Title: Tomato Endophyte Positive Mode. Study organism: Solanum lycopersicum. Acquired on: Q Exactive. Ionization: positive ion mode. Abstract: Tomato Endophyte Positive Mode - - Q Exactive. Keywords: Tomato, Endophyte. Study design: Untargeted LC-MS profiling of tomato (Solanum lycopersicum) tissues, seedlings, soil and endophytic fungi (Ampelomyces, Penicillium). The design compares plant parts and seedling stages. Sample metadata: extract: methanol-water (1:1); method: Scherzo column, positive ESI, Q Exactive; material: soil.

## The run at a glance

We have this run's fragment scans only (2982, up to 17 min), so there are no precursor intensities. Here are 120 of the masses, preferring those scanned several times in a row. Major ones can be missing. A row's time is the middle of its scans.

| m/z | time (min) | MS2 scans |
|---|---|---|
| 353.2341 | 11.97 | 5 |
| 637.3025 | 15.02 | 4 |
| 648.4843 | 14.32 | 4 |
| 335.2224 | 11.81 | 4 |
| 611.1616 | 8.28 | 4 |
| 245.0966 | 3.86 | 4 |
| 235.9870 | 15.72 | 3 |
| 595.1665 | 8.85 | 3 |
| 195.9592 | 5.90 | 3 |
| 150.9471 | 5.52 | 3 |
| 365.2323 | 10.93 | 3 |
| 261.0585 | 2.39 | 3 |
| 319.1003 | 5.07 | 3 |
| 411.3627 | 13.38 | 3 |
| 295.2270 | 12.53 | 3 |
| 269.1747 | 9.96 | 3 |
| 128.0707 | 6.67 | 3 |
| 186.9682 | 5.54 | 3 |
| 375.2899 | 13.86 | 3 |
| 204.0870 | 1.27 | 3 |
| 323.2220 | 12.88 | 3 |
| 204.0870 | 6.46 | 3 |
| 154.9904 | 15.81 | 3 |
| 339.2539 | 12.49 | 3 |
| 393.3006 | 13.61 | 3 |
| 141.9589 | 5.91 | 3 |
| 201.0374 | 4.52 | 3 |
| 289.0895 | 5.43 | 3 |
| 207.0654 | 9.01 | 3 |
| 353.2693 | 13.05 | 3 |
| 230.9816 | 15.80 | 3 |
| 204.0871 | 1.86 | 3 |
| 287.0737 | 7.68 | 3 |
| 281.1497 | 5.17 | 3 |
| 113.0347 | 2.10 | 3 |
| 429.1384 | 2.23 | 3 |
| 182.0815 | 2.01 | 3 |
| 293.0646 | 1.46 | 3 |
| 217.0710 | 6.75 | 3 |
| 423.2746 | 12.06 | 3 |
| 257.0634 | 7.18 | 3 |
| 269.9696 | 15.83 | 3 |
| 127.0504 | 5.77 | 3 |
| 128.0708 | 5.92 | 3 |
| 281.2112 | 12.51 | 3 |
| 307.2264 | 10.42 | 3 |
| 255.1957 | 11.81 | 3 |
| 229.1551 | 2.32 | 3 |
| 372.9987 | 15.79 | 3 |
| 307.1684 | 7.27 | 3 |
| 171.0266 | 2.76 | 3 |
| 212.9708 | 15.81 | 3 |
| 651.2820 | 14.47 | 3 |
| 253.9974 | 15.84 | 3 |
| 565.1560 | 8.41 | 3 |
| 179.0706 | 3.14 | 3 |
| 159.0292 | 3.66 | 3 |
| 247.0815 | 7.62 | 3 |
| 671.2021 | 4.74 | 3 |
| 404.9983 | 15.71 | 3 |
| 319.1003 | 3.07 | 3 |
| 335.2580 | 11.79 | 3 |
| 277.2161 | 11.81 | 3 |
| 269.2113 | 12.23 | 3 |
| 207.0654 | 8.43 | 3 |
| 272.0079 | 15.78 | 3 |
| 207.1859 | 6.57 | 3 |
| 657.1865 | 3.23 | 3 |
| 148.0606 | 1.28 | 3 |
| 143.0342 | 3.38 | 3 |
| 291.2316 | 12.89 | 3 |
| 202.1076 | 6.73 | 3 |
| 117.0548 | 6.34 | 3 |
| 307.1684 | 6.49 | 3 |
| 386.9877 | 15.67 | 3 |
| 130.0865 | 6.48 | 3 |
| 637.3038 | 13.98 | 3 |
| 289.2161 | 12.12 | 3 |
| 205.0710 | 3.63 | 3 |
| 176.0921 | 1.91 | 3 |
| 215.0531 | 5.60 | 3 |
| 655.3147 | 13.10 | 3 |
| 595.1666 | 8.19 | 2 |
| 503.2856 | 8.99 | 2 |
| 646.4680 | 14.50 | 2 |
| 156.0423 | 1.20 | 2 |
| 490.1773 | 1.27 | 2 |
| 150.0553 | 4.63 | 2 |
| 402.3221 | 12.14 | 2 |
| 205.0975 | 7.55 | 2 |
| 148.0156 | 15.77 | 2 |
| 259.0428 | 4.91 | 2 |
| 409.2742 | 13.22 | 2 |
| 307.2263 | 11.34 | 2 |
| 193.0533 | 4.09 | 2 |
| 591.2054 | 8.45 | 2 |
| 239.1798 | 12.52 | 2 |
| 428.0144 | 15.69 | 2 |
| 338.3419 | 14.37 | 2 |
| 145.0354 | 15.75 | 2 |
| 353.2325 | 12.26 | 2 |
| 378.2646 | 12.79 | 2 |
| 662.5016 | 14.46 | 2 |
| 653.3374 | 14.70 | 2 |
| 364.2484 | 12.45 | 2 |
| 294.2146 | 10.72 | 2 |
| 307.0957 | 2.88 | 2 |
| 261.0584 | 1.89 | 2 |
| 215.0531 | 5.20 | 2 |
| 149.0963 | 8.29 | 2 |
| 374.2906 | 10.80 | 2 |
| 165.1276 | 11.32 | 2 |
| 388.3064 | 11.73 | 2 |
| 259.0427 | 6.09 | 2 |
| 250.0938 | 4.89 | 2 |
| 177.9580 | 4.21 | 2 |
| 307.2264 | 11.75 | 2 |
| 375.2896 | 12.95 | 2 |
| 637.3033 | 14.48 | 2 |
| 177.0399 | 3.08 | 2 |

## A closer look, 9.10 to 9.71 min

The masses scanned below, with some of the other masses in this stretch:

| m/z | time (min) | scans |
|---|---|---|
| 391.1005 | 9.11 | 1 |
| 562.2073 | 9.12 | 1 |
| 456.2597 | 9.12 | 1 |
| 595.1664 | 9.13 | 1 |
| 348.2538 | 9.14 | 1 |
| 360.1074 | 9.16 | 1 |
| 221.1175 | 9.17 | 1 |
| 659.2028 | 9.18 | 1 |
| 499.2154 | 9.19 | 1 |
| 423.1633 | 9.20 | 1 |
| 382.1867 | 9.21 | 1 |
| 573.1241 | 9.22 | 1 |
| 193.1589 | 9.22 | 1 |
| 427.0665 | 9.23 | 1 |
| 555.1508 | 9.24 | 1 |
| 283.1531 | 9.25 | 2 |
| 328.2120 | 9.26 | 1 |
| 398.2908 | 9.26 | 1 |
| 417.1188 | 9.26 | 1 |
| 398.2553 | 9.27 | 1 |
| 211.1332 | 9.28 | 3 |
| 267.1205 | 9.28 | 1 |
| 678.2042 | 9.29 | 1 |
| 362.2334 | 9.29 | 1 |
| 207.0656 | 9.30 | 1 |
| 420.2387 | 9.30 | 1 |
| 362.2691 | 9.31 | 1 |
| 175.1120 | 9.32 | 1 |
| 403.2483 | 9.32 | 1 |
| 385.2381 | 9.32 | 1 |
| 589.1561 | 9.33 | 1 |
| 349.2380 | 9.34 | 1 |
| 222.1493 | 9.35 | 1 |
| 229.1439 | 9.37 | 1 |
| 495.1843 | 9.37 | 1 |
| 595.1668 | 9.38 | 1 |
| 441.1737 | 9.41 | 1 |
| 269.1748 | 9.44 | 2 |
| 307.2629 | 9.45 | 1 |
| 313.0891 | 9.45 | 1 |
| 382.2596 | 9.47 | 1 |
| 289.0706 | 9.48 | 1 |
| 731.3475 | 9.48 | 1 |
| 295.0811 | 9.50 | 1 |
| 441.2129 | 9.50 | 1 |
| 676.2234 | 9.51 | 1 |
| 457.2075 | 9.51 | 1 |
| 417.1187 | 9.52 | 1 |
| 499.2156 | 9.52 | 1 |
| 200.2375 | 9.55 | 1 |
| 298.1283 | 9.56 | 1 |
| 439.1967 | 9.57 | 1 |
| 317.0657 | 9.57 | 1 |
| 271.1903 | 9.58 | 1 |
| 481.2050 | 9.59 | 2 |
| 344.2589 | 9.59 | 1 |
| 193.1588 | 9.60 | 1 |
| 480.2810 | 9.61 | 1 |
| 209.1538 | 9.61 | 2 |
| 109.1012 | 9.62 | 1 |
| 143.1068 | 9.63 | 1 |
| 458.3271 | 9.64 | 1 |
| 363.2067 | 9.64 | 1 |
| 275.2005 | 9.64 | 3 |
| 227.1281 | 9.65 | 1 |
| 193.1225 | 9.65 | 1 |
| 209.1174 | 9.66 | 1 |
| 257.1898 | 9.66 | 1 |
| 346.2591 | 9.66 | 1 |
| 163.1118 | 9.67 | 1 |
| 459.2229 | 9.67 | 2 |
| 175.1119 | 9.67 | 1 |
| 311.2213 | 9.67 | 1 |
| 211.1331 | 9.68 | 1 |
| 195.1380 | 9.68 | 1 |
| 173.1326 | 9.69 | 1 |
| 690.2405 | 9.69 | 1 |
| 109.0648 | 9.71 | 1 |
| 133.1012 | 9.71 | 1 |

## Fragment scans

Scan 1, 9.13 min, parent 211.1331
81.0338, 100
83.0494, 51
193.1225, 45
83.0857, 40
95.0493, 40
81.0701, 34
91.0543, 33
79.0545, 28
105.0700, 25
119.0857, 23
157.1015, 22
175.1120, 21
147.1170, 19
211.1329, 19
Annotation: The ion is C12H19O3+. Estimated probability 1.00.
Structure candidates for C12H18O3 [M+H]+, most likely first: 47% 2-furan-octanoic acid, O=C(O)CCCCCCCc1ccco1; 53% not listed
Peak assignments: m/z 79.0545 C6H7+ loss of C6H12O3; m/z 81.0338 C5H5O+ loss of C7H14O2; m/z 81.0701 C6H9+ loss of C6H10O3; m/z 83.0494 C5H7O+ loss of C7H12O2; m/z 83.0857 C6H11+ loss of C6H8O3; m/z 91.0543 C7H7+ loss of C5H12O3; m/z 95.0493 C6H7O+ loss of C6H12O2; m/z 105.0700 C8H9+ loss of C4H10O3; m/z 119.0857 C9H11+ loss of C3H8O3; m/z 147.1170 C11H15+ loss of CH2O2 + H2O; m/z 157.1015 C12H13+ loss of 3 H2O; m/z 175.1120 C12H15O+ loss of 2 H2O; m/z 193.1225 C12H17O2+ loss of H2O; m/z 211.1329 C12H19O3+ (precursor)

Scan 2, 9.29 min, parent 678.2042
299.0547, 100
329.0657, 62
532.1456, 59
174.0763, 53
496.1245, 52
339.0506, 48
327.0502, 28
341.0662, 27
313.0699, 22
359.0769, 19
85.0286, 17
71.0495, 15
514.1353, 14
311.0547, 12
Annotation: Likely formula C31H35NO16 ([M+H]+, ion C31H36NO16+). Estimated probability 0.91.
Peak assignments: m/z 71.0495 C4H7O+; m/z 85.0286 C4H5O2+; m/z 174.0763 C7H12NO4+; m/z 299.0547 C16H11O6+; m/z 311.0547 C17H11O6+; m/z 313.0699 C17H13O6+; m/z 327.0502 C17H11O7+; m/z 329.0657 C17H13O7+; m/z 339.0506 C18H11O7+; m/z 341.0662 C18H13O7+; m/z 359.0769 C18H15O8+; m/z 496.1245 C25H22NO10+ loss of C6H14O6; m/z 514.1353 C25H24NO11+ loss of C6H12O5; m/z 532.1456 C25H26NO12+ loss of C6H10O4

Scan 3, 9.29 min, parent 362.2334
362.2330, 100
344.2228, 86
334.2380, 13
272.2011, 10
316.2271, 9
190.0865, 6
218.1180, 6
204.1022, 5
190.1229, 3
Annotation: The ion is C21H32NO4+. Estimated probability 1.00.
Peak assignments: m/z 190.0865 C11H12NO2+ loss of C10H20O2; m/z 204.1022 C12H14NO2+ loss of C9H18O2; m/z 218.1180 C13H16NO2+ loss of C8H16O2; m/z 272.2011 C18H26NO+ loss of C3H6O3; m/z 316.2271 C20H30NO2+ loss of CH2O2; m/z 334.2380 C20H32NO3+ loss of CO; m/z 344.2228 C21H30NO3+ loss of H2O; m/z 362.2330 C21H32NO4+ (precursor)

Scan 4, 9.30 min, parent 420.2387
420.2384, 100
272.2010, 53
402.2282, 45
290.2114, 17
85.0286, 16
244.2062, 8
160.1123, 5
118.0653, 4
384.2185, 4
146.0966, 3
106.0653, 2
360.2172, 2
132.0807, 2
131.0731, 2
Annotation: Tentative composition C23H34NO6+. Estimated probability 0.78.
Peak assignments: m/z 85.0286 C4H5O2+; m/z 106.0653 C7H8N+; m/z 118.0653 C8H8N+; m/z 146.0966 C10H12N+; m/z 160.1123 C11H14N+; m/z 244.2062 C17H26N+ loss of C6H8O6; m/z 272.2010 C18H26NO+ loss of C5H8O5; m/z 290.2114 C18H28NO2+ loss of C5H6O4; m/z 384.2185 C23H30NO4+ loss of 2 H2O; m/z 402.2282 C23H32NO5+ loss of H2O; m/z 420.2384 C23H34NO6+ (precursor)

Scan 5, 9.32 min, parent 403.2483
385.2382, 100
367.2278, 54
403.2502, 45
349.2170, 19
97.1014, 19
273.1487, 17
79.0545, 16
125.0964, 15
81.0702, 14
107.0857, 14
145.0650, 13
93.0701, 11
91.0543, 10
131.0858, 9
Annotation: The ion is C24H35O5+. Estimated probability 1.00.
Peak assignments: m/z 79.0545 C6H7+; m/z 81.0702 C6H9+; m/z 91.0543 C7H7+; m/z 93.0701 C7H9+; m/z 97.1014 C7H13+; m/z 107.0857 C8H11+; m/z 125.0964 C8H13O+; m/z 131.0858 C10H11+; m/z 145.0650 C10H9O+; m/z 273.1487 C17H21O3+ loss of C7H14O2; m/z 349.2170 C24H29O2+ loss of 3 H2O; m/z 367.2278 C24H31O3+ loss of 2 H2O; m/z 385.2382 C24H33O4+ loss of H2O; m/z 403.2502 C24H35O5+ (precursor)

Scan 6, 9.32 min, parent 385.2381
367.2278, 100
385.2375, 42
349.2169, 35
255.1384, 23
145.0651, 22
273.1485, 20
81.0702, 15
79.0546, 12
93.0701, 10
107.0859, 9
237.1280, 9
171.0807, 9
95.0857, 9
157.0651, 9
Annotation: The ion is C24H33O4+. Estimated probability 0.99.
Peak assignments: m/z 79.0546 C6H7+; m/z 81.0702 C6H9+; m/z 93.0701 C7H9+; m/z 95.0857 C7H11+; m/z 107.0859 C8H11+; m/z 145.0651 C10H9O+; m/z 157.0651 C11H9O+; m/z 171.0807 C12H11O+; m/z 237.1280 C17H17O+ loss of C7H16O3; m/z 255.1384 C17H19O2+ loss of C7H14O2; m/z 273.1485 C17H21O3+ loss of C7H12O; m/z 349.2169 C24H29O2+ loss of 2 H2O; m/z 367.2278 C24H31O3+ loss of H2O; m/z 385.2375 C24H33O4+ (precursor)

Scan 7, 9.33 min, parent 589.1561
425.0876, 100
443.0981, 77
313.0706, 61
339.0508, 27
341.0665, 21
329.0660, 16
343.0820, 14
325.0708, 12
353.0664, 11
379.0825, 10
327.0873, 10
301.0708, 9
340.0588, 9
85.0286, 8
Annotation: Likely formula C28H28O14 ([M+H]+, ion C28H29O14+). Estimated probability 0.76. Likely class: Flavonoids.
Peak assignments: m/z 85.0286 C4H5O2+; m/z 301.0708 C16H13O6+; m/z 313.0706 C17H13O6+; m/z 325.0708 C18H13O6+; m/z 327.0873 C18H15O6+; m/z 329.0660 C17H13O7+; m/z 339.0508 C18H11O7+; m/z 341.0665 C18H13O7+; m/z 343.0820 C18H15O7+; m/z 353.0664 C19H13O7+; m/z 379.0825 C21H15O7+; m/z 425.0876 C22H17O9+ loss of C6H12O5; m/z 443.0981 C22H19O10+ loss of C6H10O4

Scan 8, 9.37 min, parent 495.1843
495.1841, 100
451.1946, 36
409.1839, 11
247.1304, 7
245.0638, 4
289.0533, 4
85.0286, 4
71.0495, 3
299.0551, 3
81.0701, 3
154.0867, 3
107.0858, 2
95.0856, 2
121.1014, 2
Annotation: Likely formula C22H32O11 ([M+Na]+, ion C22H32NaO11+). Estimated probability 0.78.
Peak assignments: m/z 71.0495 C4H7O+; m/z 81.0701 C6H9+; m/z 85.0286 C4H5O2+; m/z 95.0856 C7H11+; m/z 107.0858 C8H11+; m/z 121.1014 C9H13+; m/z 245.0638 C8H14NaO7+; m/z 247.1304 C13H20NaO3+; m/z 289.0533 C9H14NaO9+; m/z 409.1839 C19H30NaO8+ loss of C3H2O3; m/z 451.1946 C21H32NaO9+ loss of CO2; m/z 495.1841 C22H32NaO11+ (precursor)

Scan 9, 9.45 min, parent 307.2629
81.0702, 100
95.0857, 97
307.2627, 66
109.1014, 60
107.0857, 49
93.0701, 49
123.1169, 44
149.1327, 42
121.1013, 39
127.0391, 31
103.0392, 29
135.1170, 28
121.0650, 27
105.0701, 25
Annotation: The ion is C20H35O2+. Estimated probability 1.00.
Peak assignments: m/z 81.0702 C6H9+; m/z 93.0701 C7H9+; m/z 95.0857 C7H11+; m/z 105.0701 C8H9+; m/z 107.0857 C8H11+; m/z 109.1014 C8H13+ loss of C12H22O2; m/z 121.0650 C8H9O+ loss of C12H26O; m/z 121.1013 C9H13+ loss of C11H22O2; m/z 123.1169 C9H15+ loss of C11H20O2; m/z 135.1170 C10H15+ loss of C10H20O2; m/z 149.1327 C11H17+ loss of C9H18O2; m/z 307.2627 C20H35O2+ (precursor)

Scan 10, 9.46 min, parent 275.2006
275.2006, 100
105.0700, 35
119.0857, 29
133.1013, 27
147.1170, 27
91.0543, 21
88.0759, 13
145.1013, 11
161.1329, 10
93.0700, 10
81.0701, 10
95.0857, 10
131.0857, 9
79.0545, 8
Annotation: Fragments with one fitting formula: 161.1329 C12H17+, 147.1170 C11H15+, 145.1013 C11H13+, 133.1013 C10H13+, 131.0857 C10H11+, 119.0857 C9H11+, 105.0700 C8H9+, 95.0857 C7H11+, 93.0700 C7H9+, 91.0543 C7H7+, 81.0701 C6H9+, 79.0545 C6H7+. Often a marker: 91.0543 (benzyl or tropylium); isomers are possible. No confident formula. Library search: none.

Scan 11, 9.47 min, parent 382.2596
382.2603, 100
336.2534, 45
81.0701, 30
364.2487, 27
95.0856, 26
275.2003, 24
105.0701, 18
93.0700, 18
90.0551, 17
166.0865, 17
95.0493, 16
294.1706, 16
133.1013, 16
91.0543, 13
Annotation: Tentative composition C21H36NO5+. Estimated probability 0.78.
Peak assignments: m/z 81.0701 C6H9+; m/z 90.0551 C3H8NO2+; m/z 91.0543 C7H7+; m/z 93.0700 C7H9+; m/z 95.0493 C6H7O+; m/z 95.0856 C7H11+; m/z 105.0701 C8H9+; m/z 133.1013 C10H13+; m/z 166.0865 C9H12NO2+; m/z 275.2003 C18H27O2+ loss of C3H9NO3; m/z 294.1706 C16H24NO4+ loss of C5H12O; m/z 336.2534 C20H34NO3+ loss of CH2O2; m/z 364.2487 C21H34NO4+ loss of H2O; m/z 382.2603 C21H36NO5+ (precursor)

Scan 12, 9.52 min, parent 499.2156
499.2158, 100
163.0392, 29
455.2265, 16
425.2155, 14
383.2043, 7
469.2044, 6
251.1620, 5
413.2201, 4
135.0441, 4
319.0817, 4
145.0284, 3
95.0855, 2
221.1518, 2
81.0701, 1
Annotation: Likely formula C22H36O11 ([M+Na]+, ion C22H36NaO11+). Estimated probability 0.95.
Peak assignments: m/z 81.0701 C6H9+; m/z 95.0855 C7H11+; m/z 135.0441 C8H7O2+; m/z 145.0284 C9H5O2+; m/z 163.0392 C9H7O3+; m/z 221.1518 C12H22NaO2+; m/z 251.1620 C13H24NaO3+; m/z 383.2043 C18H32NaO7+ loss of C4H4O4; m/z 425.2155 C20H34NaO8+ loss of C2H2O3; m/z 455.2265 C21H36NaO9+ loss of CO2; m/z 469.2044 C21H34NaO10+ loss of CH2O; m/z 499.2158 C22H36NaO11+ (precursor)

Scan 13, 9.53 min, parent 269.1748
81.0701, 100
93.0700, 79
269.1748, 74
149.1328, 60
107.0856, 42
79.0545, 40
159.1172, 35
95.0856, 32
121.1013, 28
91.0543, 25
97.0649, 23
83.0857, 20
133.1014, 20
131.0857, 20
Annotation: The ion is C15H25O4+. Estimated probability 1.00.
Peak assignments: m/z 79.0545 C6H7+ loss of C9H18O4; m/z 81.0701 C6H9+ loss of C9H16O4; m/z 83.0857 C6H11+ loss of C9H14O4; m/z 91.0543 C7H7+ loss of C8H18O4; m/z 93.0700 C7H9+ loss of C8H16O4; m/z 95.0856 C7H11+ loss of C8H14O4; m/z 97.0649 C6H9O+ loss of C9H16O3; m/z 107.0856 C8H11+ loss of C7H14O4; m/z 121.1013 C9H13+ loss of C6H12O4; m/z 131.0857 C10H11+; m/z 133.1014 C10H13+ loss of C5H12O4; m/z 149.1328 C11H17+ loss of C4H8O4; m/z 159.1172 C12H15+; m/z 269.1748 C15H25O4+ (precursor)

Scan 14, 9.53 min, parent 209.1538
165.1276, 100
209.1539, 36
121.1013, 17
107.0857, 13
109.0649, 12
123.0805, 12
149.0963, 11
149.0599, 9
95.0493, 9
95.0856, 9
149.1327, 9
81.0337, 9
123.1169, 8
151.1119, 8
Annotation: The ion is C13H21O2+. Estimated probability 1.00.
Peak assignments: m/z 81.0337 C5H5O+ loss of C8H16O; m/z 95.0493 C6H7O+ loss of C7H14O; m/z 95.0856 C7H11+ loss of C6H10O2; m/z 107.0857 C8H11+ loss of C5H10O2; m/z 109.0649 C7H9O+ loss of C6H12O; m/z 121.1013 C9H13+ loss of C4H8O2; m/z 123.0805 C8H11O+ loss of C5H10O; m/z 123.1169 C9H15+ loss of C4H6O2; m/z 149.0963 C10H13O+ loss of C3H8O; m/z 149.1327 C11H17+ loss of C2H4O2; m/z 151.1119 C10H15O+ loss of C3H6O; m/z 165.1276 C11H17O+ loss of C2H4O; m/z 209.1539 C13H21O2+ (precursor)

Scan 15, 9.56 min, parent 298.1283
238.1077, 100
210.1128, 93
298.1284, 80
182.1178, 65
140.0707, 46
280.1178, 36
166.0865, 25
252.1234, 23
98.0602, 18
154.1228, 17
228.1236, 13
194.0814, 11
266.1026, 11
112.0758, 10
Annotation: The ion is C14H20NO6+. Estimated probability 0.98.
Peak assignments: m/z 98.0602 C5H8NO+; m/z 112.0758 C6H10NO+ loss of C8H10O5; m/z 140.0707 C7H10NO2+ loss of C7H10O4; m/z 154.1228 C9H16NO+ loss of C5H4O5; m/z 166.0865 C9H12NO2+ loss of C5H8O4; m/z 182.1178 C10H16NO2+ loss of C4H4O4; m/z 194.0814 C10H12NO3+ loss of C4H8O3; m/z 210.1128 C11H16NO3+ loss of C3H4O3; m/z 228.1236 C11H18NO4+ loss of C3H2O2; m/z 238.1077 C12H16NO4+ loss of C2H4O2; m/z 252.1234 C13H18NO4+ loss of CH2O2; m/z 266.1026 C13H16NO5+ loss of CH4O; m/z 280.1178 C14H18NO5+ loss of H2O; m/z 298.1284 C14H20NO6+ (precursor)

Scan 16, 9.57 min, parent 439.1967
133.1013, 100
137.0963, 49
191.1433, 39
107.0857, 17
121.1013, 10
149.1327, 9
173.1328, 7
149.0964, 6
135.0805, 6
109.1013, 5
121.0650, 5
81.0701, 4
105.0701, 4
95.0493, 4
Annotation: The ion is C22H31O9+. Estimated probability 0.94.
Peak assignments: m/z 81.0701 C6H9+; m/z 95.0493 C6H7O+; m/z 105.0701 C8H9+; m/z 107.0857 C8H11+; m/z 109.1013 C8H13+; m/z 121.0650 C8H9O+; m/z 121.1013 C9H13+; m/z 133.1013 C10H13+; m/z 135.0805 C9H11O+; m/z 137.0963 C9H13O+; m/z 149.0964 C10H13O+; m/z 149.1327 C11H17+; m/z 173.1328 C13H17+; m/z 191.1433 C13H19O+

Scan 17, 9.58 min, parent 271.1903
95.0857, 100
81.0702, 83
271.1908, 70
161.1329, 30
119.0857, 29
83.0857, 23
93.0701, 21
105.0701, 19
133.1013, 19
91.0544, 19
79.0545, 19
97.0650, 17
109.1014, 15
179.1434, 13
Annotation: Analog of MG 18:2; mass difference -84.0939, -C6H12. Ion C15H27O4+, neutral C15H26O4. The link is tentative.
Peak assignments: m/z 79.0545 C6H7+ loss of C9H20O4; m/z 81.0702 C6H9+ loss of C9H18O4; m/z 83.0857 C6H11+ loss of C9H16O4; m/z 91.0544 C7H7+; m/z 93.0701 C7H9+ loss of C8H18O4; m/z 95.0857 C7H11+ loss of C8H16O4; m/z 97.0650 C6H9O+ loss of C9H18O3; m/z 105.0701 C8H9+; m/z 109.1014 C8H13+ loss of C7H14O4; m/z 119.0857 C9H11+; m/z 133.1013 C10H13+; m/z 161.1329 C12H17+; m/z 179.1434 C12H19O+ loss of C3H8O3; m/z 271.1908 C15H27O4+ (precursor)

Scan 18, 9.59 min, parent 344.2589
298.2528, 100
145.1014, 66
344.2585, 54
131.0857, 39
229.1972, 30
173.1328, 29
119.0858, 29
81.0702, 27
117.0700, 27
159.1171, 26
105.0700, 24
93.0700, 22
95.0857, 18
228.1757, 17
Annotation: The ion is C22H34NO2+. Estimated probability 1.00.
Peak assignments: m/z 81.0702 C6H9+; m/z 93.0700 C7H9+; m/z 95.0857 C7H11+; m/z 105.0700 C8H9+; m/z 117.0700 C9H9+; m/z 119.0858 C9H11+; m/z 131.0857 C10H11+; m/z 145.1014 C11H13+ loss of C11H21NO2; m/z 159.1171 C12H15+ loss of C10H19NO2; m/z 173.1328 C13H17+ loss of C9H17NO2; m/z 228.1757 C16H22N+ loss of C6H12O2; m/z 298.2528 C21H32N+ loss of CH2O2; m/z 344.2585 C22H34NO2+ (precursor)

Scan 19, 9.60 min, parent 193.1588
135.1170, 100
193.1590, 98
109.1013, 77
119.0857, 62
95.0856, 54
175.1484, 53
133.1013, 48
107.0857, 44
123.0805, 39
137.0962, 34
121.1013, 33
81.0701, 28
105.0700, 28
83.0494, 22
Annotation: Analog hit: b-Caryophyllene oxide | C=C1CCC2OC2(C)CCC2C1CC2(C)C | [M+H]+ | delta -28.0313 | -C2H4. Ion C13H21O+, neutral C13H20O. Treat the relationship as a lead only.
Peak assignments: m/z 81.0701 C6H9+ loss of C7H12O; m/z 83.0494 C5H7O+ loss of C8H14; m/z 95.0856 C7H11+ loss of C6H10O; m/z 105.0700 C8H9+ loss of C5H12O; m/z 107.0857 C8H11+ loss of C5H10O; m/z 109.1013 C8H13+ loss of C5H8O; m/z 119.0857 C9H11+ loss of C4H10O; m/z 121.1013 C9H13+ loss of C4H8O; m/z 123.0805 C8H11O+ loss of C5H10; m/z 133.1013 C10H13+ loss of C3H8O; m/z 135.1170 C10H15+ loss of C3H6O; m/z 137.0962 C9H13O+ loss of C4H8; m/z 175.1484 C13H19+ loss of H2O; m/z 193.1590 C13H21O+ (precursor)

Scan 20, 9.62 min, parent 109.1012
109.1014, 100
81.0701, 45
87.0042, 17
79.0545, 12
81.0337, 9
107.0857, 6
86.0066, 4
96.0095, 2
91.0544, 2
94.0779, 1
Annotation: The ion is C8H13+. Estimated probability 1.00.
Peak assignments: m/z 79.0545 C6H7+ loss of C2H6; m/z 81.0701 C6H9+ loss of C2H4; m/z 109.1014 C8H13+ (precursor)

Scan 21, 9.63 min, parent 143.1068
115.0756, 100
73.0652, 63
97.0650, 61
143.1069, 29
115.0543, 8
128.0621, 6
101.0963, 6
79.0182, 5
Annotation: The ion is C8H15O2+. Estimated probability 1.00.
Structure candidates for C8H14O2 [M+H]+, most likely first: 27% ethyl 3-hexenoate, CCC=CCC(=O)OCC; 73% not listed
Peak assignments: m/z 73.0652 C4H9O+ loss of C4H6O; m/z 97.0650 C6H9O+ loss of C2H6O; m/z 101.0963 C6H13O+ loss of C2H2O; m/z 115.0756 C6H11O2+ loss of C2H4; m/z 143.1069 C8H15O2+ (precursor)

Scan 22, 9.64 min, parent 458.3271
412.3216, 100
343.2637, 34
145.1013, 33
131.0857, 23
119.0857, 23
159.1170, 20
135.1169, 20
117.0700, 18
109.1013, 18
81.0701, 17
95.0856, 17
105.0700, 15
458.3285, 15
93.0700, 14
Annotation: The ion is C28H44NO4+. Estimated probability 0.94.
Peak assignments: m/z 81.0701 C6H9+; m/z 93.0700 C7H9+; m/z 95.0856 C7H11+; m/z 105.0700 C8H9+; m/z 109.1013 C8H13+; m/z 117.0700 C9H9+; m/z 119.0857 C9H11+; m/z 131.0857 C10H11+; m/z 135.1169 C10H15+; m/z 145.1013 C11H13+; m/z 159.1170 C12H15+; m/z 343.2637 C23H35O2+ loss of C5H9NO2; m/z 412.3216 C27H42NO2+ loss of CH2O2; m/z 458.3285 C28H44NO4+ (precursor)

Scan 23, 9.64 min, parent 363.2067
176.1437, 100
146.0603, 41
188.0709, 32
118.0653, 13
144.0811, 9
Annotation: Tentative composition C23H27N2O2+. Estimated probability 0.83.
Peak assignments: m/z 118.0653 C8H8N+; m/z 144.0811 C10H10N+; m/z 146.0603 C9H8NO+; m/z 176.1437 C12H18N+ loss of C11H9NO2; m/z 188.0709 C11H10NO2+ loss of C12H17N

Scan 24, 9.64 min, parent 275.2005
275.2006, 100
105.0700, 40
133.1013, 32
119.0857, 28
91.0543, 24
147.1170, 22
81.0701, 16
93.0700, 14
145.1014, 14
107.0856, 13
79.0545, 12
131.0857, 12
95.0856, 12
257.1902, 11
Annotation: The ion is C18H27O2+. Estimated probability 1.00. Likely class: Fatty Acyls.
Peak assignments: m/z 79.0545 C6H7+ loss of C12H20O2; m/z 81.0701 C6H9+ loss of C12H18O2; m/z 91.0543 C7H7+ loss of C11H20O2; m/z 93.0700 C7H9+ loss of C11H18O2; m/z 95.0856 C7H11+ loss of C11H16O2; m/z 105.0700 C8H9+ loss of C10H18O2; m/z 107.0856 C8H11+ loss of C10H16O2; m/z 119.0857 C9H11+ loss of C9H16O2; m/z 131.0857 C10H11+ loss of C8H16O2; m/z 133.1013 C10H13+ loss of C8H14O2; m/z 145.1014 C11H13+ loss of C7H14O2; m/z 147.1170 C11H15+ loss of C7H12O2; m/z 257.1902 C18H25O+ loss of H2O; m/z 275.2006 C18H27O2+ (precursor)

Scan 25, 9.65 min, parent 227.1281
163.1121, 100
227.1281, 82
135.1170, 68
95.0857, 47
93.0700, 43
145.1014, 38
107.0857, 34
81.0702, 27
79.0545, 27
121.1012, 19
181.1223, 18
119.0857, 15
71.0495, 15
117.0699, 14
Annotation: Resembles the [M+H]+ spectrum of 4-(4-Methyl-pent-3-enyl)-cyclohex-4-ene-1,2-dicarboxylic acid (CC(C)=CCCC1=CCC(C(=O)O)C(C(=O)O)C1, m/z 253.1434); the precursor differs by -C2H2. Ion C12H19O4+, neutral C12H18O4. The formula is firmer than the structure.
Peak assignments: m/z 71.0495 C4H7O+ loss of C8H12O3; m/z 79.0545 C6H7+ loss of C6H12O4; m/z 81.0702 C6H9+ loss of C6H10O4; m/z 93.0700 C7H9+ loss of C5H10O4; m/z 95.0857 C7H11+ loss of C5H8O4; m/z 107.0857 C8H11+ loss of C4H8O4; m/z 117.0699 C9H9+; m/z 119.0857 C9H11+ loss of C3H8O4; m/z 121.1012 C9H13+ loss of C3H6O4; m/z 135.1170 C10H15+ loss of C2H4O4; m/z 145.1014 C11H13+; m/z 163.1121 C11H15O+ loss of CH2O2 + H2O; m/z 181.1223 C11H17O2+ loss of CH2O2; m/z 227.1281 C12H19O4+ (precursor)

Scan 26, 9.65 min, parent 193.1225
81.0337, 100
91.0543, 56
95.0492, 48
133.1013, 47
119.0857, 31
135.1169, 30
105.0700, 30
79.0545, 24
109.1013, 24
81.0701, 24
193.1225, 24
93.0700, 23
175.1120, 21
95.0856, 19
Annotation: The ion is C12H17O2+. Estimated probability 1.00.
Peak assignments: m/z 79.0545 C6H7+ loss of C6H10O2; m/z 81.0337 C5H5O+ loss of C7H12O; m/z 81.0701 C6H9+ loss of C6H8O2; m/z 91.0543 C7H7+ loss of C5H10O2; m/z 93.0700 C7H9+ loss of C5H8O2; m/z 95.0492 C6H7O+ loss of C6H10O; m/z 95.0856 C7H11+ loss of C5H6O2; m/z 105.0700 C8H9+ loss of C4H8O2; m/z 109.1013 C8H13+ loss of C4H4O2; m/z 119.0857 C9H11+ loss of C3H6O2; m/z 133.1013 C10H13+ loss of C2H4O2; m/z 135.1169 C10H15+ loss of C2H2O2; m/z 175.1120 C12H15O+ loss of H2O; m/z 193.1225 C12H17O2+ (precursor)

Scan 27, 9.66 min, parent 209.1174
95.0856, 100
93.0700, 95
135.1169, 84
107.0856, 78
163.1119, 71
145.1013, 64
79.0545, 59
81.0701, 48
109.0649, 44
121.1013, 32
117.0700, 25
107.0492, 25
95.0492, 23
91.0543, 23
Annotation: Comes out with scan 25, and together they fit one molecule, C12H18O4, as [M+H]+ there and [M+H-H2O]+ here. So this ion is probably C12H17O3+.
Peak assignments: m/z 79.0545 C6H7+ loss of C6H10O3; m/z 81.0701 C6H9+ loss of C6H8O3; m/z 91.0543 C7H7+ loss of C5H10O3; m/z 93.0700 C7H9+ loss of C5H8O3; m/z 95.0492 C6H7O+ loss of C6H10O2; m/z 95.0856 C7H11+ loss of C5H6O3; m/z 107.0492 C7H7O+ loss of C5H10O2; m/z 107.0856 C8H11+ loss of C4H6O3; m/z 109.0649 C7H9O+ loss of C5H8O2; m/z 117.0700 C9H9+ loss of C3H8O3; m/z 121.1013 C9H13+ loss of C3H4O3; m/z 135.1169 C10H15+ loss of C2H2O3; m/z 145.1013 C11H13+ loss of CH2O2 + H2O; m/z 163.1119 C11H15O+ loss of CH2O2

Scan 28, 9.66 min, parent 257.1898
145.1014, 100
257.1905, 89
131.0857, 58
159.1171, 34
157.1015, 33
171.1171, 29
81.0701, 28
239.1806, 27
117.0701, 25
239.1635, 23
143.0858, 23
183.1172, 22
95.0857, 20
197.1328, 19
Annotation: The ion is C18H25O+. Estimated probability 1.00.
Peak assignments: m/z 81.0701 C6H9+ loss of C12H16O; m/z 95.0857 C7H11+ loss of C11H14O; m/z 117.0701 C9H9+ loss of C9H16O; m/z 131.0857 C10H11+ loss of C8H14O; m/z 143.0858 C11H11+ loss of C7H14O; m/z 145.1014 C11H13+ loss of C7H12O; m/z 157.1015 C12H13+ loss of C6H12O; m/z 159.1171 C12H15+ loss of C6H10O; m/z 171.1171 C13H15+ loss of C5H10O; m/z 183.1172 C14H15+ loss of C4H10O; m/z 197.1328 C15H17+ loss of C3H8O; m/z 239.1806 C18H23+ loss of H2O; m/z 257.1905 C18H25O+ (precursor)

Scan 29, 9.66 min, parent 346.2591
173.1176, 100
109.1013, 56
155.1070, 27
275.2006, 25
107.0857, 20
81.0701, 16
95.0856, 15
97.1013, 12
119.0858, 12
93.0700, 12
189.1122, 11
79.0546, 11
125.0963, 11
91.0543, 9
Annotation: Likely formula C18H32O5 ([M+NH4]+, ion C18H36NO5+). Estimated probability 0.98. Likely class: Fatty Acyls.
Peak assignments: m/z 79.0546 C6H7+; m/z 81.0701 C6H9+; m/z 91.0543 C7H7+; m/z 93.0700 C7H9+; m/z 95.0856 C7H11+; m/z 97.1013 C7H13+; m/z 107.0857 C8H11+; m/z 109.1013 C8H13+; m/z 119.0858 C9H11+; m/z 125.0963 C8H13O+; m/z 155.1070 C9H15O2+ loss of C9H21NO3; m/z 173.1176 C9H17O3+ loss of C9H19NO2; m/z 189.1122 C9H17O4+ loss of C9H19NO; m/z 275.2006 C18H27O2+

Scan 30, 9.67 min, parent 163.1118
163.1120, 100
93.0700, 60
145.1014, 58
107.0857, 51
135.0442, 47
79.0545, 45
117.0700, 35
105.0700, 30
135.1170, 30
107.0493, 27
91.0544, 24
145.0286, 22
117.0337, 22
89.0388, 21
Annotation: The ion is C11H15O+. Estimated probability 1.00.
Peak assignments: m/z 79.0545 C6H7+ loss of C5H8O; m/z 89.0388 C7H5+ loss of C4H10O; m/z 91.0544 C7H7+ loss of C4H8O; m/z 93.0700 C7H9+ loss of C4H6O; m/z 105.0700 C8H9+ loss of C3H6O; m/z 107.0493 C7H7O+ loss of C4H8; m/z 107.0857 C8H11+ loss of C3H4O; m/z 117.0700 C9H9+ loss of C2H6O; m/z 135.1170 C10H15+ loss of CO; m/z 145.1014 C11H13+ loss of H2O; m/z 163.1120 C11H15O+ (precursor)

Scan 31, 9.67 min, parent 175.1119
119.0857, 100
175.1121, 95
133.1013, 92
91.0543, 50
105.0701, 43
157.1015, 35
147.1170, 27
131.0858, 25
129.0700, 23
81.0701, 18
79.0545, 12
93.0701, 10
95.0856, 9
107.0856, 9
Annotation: The ion is C12H15O+. Possibly formed in the source. Estimated probability 1.00.
Peak assignments: m/z 79.0545 C6H7+ loss of C6H8O; m/z 81.0701 C6H9+ loss of C6H6O; m/z 91.0543 C7H7+ loss of C5H8O; m/z 93.0701 C7H9+ loss of C5H6O; m/z 95.0856 C7H11+ loss of C5H4O; m/z 105.0701 C8H9+ loss of C4H6O; m/z 107.0856 C8H11+ loss of C4H4O; m/z 119.0857 C9H11+ loss of C3H4O; m/z 129.0700 C10H9+ loss of C2H6O; m/z 131.0858 C10H11+ loss of C2H4O; m/z 133.1013 C10H13+ loss of C2H2O; m/z 147.1170 C11H15+ loss of CO; m/z 157.1015 C12H13+ loss of H2O; m/z 175.1121 C12H15O+ (precursor)

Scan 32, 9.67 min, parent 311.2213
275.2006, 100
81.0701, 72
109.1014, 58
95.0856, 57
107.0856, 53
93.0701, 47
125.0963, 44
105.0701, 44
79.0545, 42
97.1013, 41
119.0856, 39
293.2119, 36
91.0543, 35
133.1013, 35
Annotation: Comes out with scan 29, and together they fit one molecule, C18H32O5, as [M+NH4]+ there and [M+H-H2O]+ here. The ion is then C18H31O4+.
Peak assignments: m/z 79.0545 C6H7+; m/z 81.0701 C6H9+; m/z 91.0543 C7H7+; m/z 93.0701 C7H9+; m/z 95.0856 C7H11+; m/z 97.1013 C7H13+; m/z 105.0701 C8H9+; m/z 107.0856 C8H11+; m/z 109.1014 C8H13+; m/z 119.0856 C9H11+ loss of C9H20O4; m/z 125.0963 C8H13O+ loss of C10H18O3; m/z 133.1013 C10H13+ loss of C8H18O4; m/z 275.2006 C18H27O2+ loss of 2 H2O; m/z 293.2119 C18H29O3+ loss of H2O

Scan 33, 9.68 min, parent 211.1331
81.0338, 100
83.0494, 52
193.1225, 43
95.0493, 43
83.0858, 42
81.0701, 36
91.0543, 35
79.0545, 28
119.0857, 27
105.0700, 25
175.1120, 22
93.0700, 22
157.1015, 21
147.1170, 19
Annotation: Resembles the [M+H-H2O]+ spectrum of Brassylic acid (O=C(O)CCCCCCCCCCCC(=O)O, m/z 227.1642); the precursor differs by -CH4. That gives C12H19O3+. The formula is firmer than the structure.
Peak assignments: m/z 79.0545 C6H7+ loss of C6H12O3; m/z 81.0338 C5H5O+ loss of C7H14O2; m/z 81.0701 C6H9+ loss of C6H10O3; m/z 83.0494 C5H7O+ loss of C7H12O2; m/z 83.0858 C6H11+ loss of C6H8O3; m/z 91.0543 C7H7+ loss of C5H12O3; m/z 93.0700 C7H9+ loss of C5H10O3; m/z 95.0493 C6H7O+ loss of C6H12O2; m/z 105.0700 C8H9+ loss of C4H10O3; m/z 119.0857 C9H11+ loss of C3H8O3; m/z 147.1170 C11H15+ loss of CH2O2 + H2O; m/z 157.1015 C12H13+ loss of 3 H2O; m/z 175.1120 C12H15O+ loss of 2 H2O; m/z 193.1225 C12H17O2+ loss of H2O

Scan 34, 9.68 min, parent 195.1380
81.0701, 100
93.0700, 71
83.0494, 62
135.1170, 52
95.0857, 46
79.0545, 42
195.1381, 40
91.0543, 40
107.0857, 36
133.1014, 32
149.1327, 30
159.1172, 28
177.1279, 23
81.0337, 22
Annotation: The ion is C12H19O2+. Estimated probability 1.00.
Peak assignments: m/z 79.0545 C6H7+ loss of C6H12O2; m/z 81.0337 C5H5O+ loss of C7H14O; m/z 81.0701 C6H9+ loss of C6H10O2; m/z 83.0494 C5H7O+ loss of C7H12O; m/z 91.0543 C7H7+ loss of C5H12O2; m/z 93.0700 C7H9+ loss of C5H10O2; m/z 95.0857 C7H11+ loss of C5H8O2; m/z 107.0857 C8H11+ loss of C4H8O2; m/z 133.1014 C10H13+ loss of C2H6O2; m/z 135.1170 C10H15+ loss of C2H4O2; m/z 149.1327 C11H17+ loss of CH2O2; m/z 159.1172 C12H15+ loss of 2 H2O; m/z 177.1279 C12H17O+ loss of H2O; m/z 195.1381 C12H19O2+ (precursor)

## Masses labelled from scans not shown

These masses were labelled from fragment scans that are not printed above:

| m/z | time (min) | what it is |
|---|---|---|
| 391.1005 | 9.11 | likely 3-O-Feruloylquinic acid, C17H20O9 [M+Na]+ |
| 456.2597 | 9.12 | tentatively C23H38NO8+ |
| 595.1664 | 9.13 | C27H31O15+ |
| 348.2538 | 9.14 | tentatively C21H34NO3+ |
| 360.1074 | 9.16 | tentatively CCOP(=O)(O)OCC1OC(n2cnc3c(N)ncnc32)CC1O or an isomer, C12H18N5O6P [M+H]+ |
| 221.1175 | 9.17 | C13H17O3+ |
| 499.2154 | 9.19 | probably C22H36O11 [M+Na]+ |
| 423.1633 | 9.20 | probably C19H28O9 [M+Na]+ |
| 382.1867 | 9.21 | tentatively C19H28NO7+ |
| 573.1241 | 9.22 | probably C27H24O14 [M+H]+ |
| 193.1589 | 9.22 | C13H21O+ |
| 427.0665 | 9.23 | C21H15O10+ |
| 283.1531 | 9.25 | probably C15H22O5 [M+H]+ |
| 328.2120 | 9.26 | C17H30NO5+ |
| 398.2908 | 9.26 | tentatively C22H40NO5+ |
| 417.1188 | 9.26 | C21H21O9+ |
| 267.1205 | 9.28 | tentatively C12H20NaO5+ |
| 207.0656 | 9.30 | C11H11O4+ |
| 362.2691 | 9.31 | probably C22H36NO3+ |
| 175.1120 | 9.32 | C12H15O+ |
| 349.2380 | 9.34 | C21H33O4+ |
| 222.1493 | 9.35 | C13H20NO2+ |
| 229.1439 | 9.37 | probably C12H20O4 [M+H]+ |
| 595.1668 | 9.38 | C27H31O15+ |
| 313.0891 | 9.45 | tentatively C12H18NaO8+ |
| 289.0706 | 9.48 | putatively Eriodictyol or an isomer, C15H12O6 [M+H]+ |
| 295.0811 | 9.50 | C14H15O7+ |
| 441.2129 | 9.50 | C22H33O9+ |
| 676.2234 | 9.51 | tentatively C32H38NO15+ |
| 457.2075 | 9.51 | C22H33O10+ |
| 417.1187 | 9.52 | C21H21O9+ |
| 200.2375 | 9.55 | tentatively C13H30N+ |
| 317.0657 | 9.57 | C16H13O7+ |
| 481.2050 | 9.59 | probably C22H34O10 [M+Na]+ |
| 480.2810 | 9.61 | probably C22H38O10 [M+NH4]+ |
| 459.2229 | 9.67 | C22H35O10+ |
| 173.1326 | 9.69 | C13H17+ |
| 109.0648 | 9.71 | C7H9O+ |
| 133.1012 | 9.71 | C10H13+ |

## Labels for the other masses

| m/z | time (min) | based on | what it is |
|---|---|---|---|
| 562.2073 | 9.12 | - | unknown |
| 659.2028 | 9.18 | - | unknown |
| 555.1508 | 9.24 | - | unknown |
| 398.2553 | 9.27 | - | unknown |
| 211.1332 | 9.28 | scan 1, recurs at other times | C12H19O3+ (perhaps background, or a peak's tail) |
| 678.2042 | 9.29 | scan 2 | probably C31H35NO16 [M+H]+ |
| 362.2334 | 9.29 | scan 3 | C21H32NO4+ |
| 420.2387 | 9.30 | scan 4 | tentatively C23H34NO6+ |
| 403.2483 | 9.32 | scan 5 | C24H35O5+ |
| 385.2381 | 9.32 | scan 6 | C24H33O4+ |
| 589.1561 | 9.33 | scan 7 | probably C28H28O14 [M+H]+ |
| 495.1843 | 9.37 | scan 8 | probably C22H32O11 [M+Na]+ |
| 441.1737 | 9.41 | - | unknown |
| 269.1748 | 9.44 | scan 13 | C15H25O4+ |
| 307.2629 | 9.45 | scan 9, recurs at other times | C20H35O2+ (perhaps background, or a peak's tail) |
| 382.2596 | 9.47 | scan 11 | tentatively C21H36NO5+ |
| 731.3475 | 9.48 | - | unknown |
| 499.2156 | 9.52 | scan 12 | probably C22H36O11 [M+Na]+ |
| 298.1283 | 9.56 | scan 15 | C14H20NO6+ |
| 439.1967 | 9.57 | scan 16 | C22H31O9+ |
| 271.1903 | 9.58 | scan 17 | C15H27O4+ |
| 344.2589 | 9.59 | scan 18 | C22H34NO2+ |
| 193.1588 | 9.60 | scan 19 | probably C13H20O [M+H]+ |
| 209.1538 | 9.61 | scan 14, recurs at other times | C13H21O2+ (perhaps background, or a peak's tail) |
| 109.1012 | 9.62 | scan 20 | C8H13+ |
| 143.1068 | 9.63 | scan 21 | C8H15O2+ |
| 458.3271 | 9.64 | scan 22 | C28H44NO4+ |
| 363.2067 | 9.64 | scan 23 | tentatively C23H27N2O2+ |
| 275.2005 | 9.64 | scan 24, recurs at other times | C18H27O2+ (perhaps background, or a peak's tail) |
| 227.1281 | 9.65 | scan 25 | probably C12H18O4 [M+H]+ |
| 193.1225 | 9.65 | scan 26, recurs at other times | C12H17O2+ (perhaps background, or a peak's tail) |
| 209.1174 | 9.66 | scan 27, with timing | probably [M+H-H2O]+ of the molecule that gives 227.1281 (C12H18O4) |
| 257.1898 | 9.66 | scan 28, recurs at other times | C18H25O+ (perhaps background, or a peak's tail) |
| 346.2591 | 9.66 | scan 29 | probably C18H32O5 [M+NH4]+ |
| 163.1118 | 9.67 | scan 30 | C11H15O+ |
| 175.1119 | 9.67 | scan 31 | C12H15O+ |
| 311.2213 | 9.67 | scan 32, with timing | probably [M+H-H2O]+ of the molecule that gives 346.2591 (C18H32O5) |
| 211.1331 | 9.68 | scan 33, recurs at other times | C12H19O3+ (perhaps background, or a peak's tail) |
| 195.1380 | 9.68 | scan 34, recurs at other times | C12H19O2+ (perhaps background, or a peak's tail) |
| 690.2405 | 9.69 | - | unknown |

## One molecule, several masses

- At 9.65 min, 2 masses probably come from one molecule, C12H18O4: 227.1281 [M+H]+ and 209.1174 [M+H-H2O]+.
- At 9.66 min, 2 masses probably come from one molecule, C18H32O5: 346.2591 [M+NH4]+ and 311.2213 [M+H-H2O]+.